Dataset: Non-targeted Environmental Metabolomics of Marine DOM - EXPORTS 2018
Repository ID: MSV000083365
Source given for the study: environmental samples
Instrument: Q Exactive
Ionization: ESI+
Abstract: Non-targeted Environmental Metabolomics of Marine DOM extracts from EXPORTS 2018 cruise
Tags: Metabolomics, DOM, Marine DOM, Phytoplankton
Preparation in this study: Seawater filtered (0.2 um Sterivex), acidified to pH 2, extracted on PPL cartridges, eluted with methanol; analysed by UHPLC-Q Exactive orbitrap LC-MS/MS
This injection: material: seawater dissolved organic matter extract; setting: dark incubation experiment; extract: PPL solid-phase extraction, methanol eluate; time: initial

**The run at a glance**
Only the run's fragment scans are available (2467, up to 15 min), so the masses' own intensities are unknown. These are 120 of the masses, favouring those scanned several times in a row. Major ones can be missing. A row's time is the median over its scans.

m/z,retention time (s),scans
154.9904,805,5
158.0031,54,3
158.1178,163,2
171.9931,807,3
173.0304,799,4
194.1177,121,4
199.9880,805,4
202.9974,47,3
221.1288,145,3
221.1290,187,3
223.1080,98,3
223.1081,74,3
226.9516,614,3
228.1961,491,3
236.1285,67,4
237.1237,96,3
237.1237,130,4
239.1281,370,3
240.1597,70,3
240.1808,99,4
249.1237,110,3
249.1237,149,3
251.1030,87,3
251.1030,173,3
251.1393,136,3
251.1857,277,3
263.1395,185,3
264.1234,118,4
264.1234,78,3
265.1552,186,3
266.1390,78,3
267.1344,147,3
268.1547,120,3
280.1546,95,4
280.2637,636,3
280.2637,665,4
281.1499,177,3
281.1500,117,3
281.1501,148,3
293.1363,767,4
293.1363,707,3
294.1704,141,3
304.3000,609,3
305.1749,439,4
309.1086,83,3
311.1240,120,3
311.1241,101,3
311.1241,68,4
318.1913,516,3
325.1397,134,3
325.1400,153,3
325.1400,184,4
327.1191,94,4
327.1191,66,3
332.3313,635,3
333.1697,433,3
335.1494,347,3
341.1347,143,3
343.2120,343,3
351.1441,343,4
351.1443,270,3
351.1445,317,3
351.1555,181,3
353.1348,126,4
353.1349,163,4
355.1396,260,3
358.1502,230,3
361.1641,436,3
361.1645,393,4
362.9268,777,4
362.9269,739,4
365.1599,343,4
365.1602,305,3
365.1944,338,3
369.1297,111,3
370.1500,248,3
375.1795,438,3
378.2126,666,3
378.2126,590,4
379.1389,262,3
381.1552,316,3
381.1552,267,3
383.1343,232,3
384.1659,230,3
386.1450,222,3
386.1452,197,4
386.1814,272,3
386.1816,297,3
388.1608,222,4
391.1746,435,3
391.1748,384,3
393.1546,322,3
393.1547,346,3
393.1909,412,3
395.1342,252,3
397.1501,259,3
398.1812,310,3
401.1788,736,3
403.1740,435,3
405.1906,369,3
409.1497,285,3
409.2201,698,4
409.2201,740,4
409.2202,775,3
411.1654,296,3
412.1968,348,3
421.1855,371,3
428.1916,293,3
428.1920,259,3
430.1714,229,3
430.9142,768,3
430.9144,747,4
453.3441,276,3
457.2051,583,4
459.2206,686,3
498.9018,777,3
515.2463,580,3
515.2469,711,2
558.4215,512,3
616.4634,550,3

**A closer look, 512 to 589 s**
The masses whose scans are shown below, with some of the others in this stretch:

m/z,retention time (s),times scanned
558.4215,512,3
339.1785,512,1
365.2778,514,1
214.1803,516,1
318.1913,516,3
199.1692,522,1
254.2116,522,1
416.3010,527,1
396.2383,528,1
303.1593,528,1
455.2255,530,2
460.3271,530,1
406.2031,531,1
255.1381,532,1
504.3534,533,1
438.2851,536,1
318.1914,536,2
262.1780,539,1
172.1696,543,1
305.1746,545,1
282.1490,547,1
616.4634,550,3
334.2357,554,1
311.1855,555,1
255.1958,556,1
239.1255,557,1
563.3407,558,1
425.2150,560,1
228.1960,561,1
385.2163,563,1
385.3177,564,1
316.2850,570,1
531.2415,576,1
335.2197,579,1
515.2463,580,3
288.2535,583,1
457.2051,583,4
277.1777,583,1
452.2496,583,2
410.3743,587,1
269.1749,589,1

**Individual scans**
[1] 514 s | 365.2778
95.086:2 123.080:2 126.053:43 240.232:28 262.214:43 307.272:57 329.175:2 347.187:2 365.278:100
Assigned ions: 307.272 C17H36N2NaO+, 126.053 C4H9NNaO2+. [M+Na]+ of C19H38N2O3: Lauramidopropyl betaine, CCCCCCCCCCCC(=O)NCCC[N+](C)(C)CC(=O)[O-], or an isomer much like it. Estimated probability 0.92. Class: Carboxylic acids and derivatives.

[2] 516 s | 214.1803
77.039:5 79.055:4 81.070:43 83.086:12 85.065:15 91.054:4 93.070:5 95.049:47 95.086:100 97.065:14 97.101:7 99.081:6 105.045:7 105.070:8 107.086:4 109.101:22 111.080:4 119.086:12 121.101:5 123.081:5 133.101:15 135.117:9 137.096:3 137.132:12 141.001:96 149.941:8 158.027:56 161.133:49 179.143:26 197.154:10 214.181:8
Assigned ions: 179.143 C12H19O+, 161.133 C12H17+, 109.101 C8H13+, 95.086 C7H11+, 95.049 C6H7O+, 81.070 C6H9+. The ion is C12H24NO2+. Estimated probability 0.91.

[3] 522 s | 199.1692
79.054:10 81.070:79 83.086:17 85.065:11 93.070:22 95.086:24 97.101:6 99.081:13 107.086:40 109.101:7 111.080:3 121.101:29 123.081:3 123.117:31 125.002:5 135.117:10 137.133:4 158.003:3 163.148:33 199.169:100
The ion is C12H23O2+. Estimated probability 1.00.

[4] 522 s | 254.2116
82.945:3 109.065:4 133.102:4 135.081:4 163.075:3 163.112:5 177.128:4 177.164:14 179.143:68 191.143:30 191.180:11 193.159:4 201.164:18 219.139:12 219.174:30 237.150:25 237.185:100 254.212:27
The ion is C15H28NO2+. Estimated probability 1.00.

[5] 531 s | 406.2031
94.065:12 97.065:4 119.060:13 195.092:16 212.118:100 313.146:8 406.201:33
The ion is C26H24N5+. Estimated probability 0.91. Class: Benzene and substituted derivatives.

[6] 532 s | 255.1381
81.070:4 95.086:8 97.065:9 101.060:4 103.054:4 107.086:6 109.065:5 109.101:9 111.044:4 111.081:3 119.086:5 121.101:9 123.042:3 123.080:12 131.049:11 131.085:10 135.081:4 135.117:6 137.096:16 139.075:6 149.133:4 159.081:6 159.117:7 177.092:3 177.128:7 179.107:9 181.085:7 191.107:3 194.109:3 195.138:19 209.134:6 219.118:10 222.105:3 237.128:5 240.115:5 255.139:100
The ion is C17H19O2+. Estimated probability 0.99.

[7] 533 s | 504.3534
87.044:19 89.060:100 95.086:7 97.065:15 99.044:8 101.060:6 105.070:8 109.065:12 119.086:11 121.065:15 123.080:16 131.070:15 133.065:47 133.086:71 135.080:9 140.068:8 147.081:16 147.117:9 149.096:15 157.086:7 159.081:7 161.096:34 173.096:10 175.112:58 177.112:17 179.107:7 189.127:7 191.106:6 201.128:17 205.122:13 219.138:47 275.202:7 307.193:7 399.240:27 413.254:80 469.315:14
Fragment formulas: 133.086 C6H13O3+, 89.060 C4H9O2+. C26H50NO8+; most likely C26H46O8 as [M+NH4]+. No structure assigned. Estimated probability 0.96.

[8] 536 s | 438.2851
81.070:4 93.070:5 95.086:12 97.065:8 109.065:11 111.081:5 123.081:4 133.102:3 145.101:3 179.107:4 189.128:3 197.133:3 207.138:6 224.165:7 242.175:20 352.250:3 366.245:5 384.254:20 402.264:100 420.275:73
The ion is C24H40NO6+. Estimated probability 1.00.

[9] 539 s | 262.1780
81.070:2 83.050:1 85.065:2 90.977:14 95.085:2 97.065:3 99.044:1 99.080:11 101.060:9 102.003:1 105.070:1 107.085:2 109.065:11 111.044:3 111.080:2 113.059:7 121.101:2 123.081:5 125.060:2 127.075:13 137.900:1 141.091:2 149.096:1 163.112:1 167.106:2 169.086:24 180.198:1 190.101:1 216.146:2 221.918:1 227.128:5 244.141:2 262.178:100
Fragments with one fitting formula: 127.075 C7H11O2+, 113.059 C6H9O2+, 109.065 C7H9O+, 101.060 C5H9O2+, 99.080 C6H11O+.

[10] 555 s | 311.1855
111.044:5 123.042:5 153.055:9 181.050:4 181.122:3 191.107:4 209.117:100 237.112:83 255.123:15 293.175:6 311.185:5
C17H27O5+; most likely C17H26O5 as [M+H]+. No structure assigned. Estimated probability 0.83.

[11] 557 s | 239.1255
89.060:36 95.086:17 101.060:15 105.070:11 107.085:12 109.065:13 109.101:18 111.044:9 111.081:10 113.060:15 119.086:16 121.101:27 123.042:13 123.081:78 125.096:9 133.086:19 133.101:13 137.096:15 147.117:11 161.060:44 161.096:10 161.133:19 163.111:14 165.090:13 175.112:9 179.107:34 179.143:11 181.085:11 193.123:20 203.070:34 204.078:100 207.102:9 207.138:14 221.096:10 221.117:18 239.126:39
C11H20NaO4+; most likely C11H20O4 as [M+Na]+. No structure assigned. This scan alone may not settle the call. Estimated probability 0.87.

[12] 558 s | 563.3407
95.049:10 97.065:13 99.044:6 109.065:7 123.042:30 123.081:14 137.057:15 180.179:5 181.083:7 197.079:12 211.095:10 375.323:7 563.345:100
Fragments with one fitting formula: 109.065 C7H9O+, 99.044 C5H7O2+, 97.065 C6H9O+, 95.049 C6H7O+.

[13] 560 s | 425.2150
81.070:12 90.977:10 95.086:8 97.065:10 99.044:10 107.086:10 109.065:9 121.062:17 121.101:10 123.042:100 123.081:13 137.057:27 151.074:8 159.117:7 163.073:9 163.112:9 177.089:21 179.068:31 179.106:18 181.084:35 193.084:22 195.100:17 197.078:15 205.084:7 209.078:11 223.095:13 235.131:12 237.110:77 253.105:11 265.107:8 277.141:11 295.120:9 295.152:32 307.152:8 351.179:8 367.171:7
Candidate ion formulas, none certain: C20H34NaO8+ 0.27. Fragments with one fitting formula: 121.101 C9H13+, 107.086 C8H11+, 99.044 C5H7O2+, 97.065 C6H9O+, 81.070 C6H9+.

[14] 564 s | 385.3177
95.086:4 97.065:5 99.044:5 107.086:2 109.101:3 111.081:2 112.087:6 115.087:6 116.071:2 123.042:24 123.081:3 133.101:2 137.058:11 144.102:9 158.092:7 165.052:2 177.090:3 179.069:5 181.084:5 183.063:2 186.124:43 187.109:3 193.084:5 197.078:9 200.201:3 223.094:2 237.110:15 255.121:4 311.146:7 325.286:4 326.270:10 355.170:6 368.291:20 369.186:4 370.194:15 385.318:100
Tentatively Ethyl lauroyl arginate, CCCCCCCCCCCC(=O)NC(CCCN=C(N)N)C(=O)OCC or a related isomer (C20H40N4O3, [M+H]+). Estimated probability 0.51. Class: Carboxylic acids and derivatives.
Ranked candidates for C20H40N4O3 [M+H]+: Ethyl lauroyl arginate, CCCCCCCCCCCC(=O)NC(CCCN=C(N)N)C(=O)OCC, p=0.37; none of these, p=0.63

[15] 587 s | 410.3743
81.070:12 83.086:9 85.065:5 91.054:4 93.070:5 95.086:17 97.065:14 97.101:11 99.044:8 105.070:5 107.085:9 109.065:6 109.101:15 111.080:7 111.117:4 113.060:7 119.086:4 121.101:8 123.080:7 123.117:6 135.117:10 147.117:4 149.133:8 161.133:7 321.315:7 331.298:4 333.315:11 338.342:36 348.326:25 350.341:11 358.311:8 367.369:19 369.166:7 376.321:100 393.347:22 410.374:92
Candidate ion formulas, none certain: C24H48N3O2+ 0.95. If right, neutral C24H47N3O2, [M+H]+. Assuming C24H48N3O2+: fragments: 393.347 C24H45N2O2+, 367.369 C23H47N2O+, 348.326 C23H42NO+, 338.342 C22H44NO+. Precursor loses NH3 to 393.347, HNCO to 367.369.

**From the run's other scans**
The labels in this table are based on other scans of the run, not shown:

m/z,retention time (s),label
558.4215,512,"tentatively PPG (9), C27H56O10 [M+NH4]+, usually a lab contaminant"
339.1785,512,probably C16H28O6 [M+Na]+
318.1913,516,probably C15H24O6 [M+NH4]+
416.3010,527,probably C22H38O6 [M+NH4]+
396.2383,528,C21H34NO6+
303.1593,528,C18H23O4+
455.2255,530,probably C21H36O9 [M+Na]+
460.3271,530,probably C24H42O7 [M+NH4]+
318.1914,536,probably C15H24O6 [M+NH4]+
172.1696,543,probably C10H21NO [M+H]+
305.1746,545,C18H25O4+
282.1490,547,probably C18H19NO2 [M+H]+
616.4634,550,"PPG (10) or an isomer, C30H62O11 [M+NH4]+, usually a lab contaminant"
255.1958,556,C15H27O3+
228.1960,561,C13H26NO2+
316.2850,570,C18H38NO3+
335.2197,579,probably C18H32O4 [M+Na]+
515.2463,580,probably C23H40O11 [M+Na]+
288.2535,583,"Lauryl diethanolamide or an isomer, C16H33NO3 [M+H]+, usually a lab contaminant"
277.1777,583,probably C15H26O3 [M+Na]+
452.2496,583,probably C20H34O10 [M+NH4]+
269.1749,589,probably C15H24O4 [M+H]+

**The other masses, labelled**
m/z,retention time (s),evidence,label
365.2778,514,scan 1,"Lauramidopropyl betaine or an isomer, C19H38N2O3 [M+Na]+, usually a lab contaminant"
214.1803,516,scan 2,C12H24NO2+
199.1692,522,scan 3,C12H23O2+
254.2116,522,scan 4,C15H28NO2+
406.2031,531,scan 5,C26H24N5+
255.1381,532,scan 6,C17H19O2+
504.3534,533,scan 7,probably C26H46O8 [M+NH4]+
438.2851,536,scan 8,C24H40NO6+
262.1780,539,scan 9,no label
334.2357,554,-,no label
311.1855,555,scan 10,probably C17H26O5 [M+H]+
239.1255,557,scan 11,probably C11H20O4 [M+Na]+
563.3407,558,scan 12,no label
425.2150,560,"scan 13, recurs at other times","no label (perhaps background, or a peak's tail)"
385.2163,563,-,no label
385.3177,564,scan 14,"tentatively Ethyl lauroyl arginate or an isomer, C20H40N4O3 [M+H]+"
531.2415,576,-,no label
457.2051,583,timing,probably [M+Na]+ of the molecule that gives 452.2496 (C20H34O10)
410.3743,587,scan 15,no label

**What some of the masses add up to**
- At 583 s, 2 masses probably come from one molecule, C20H34O10: 452.2496 [M+NH4]+ and 457.2051 [M+Na]+.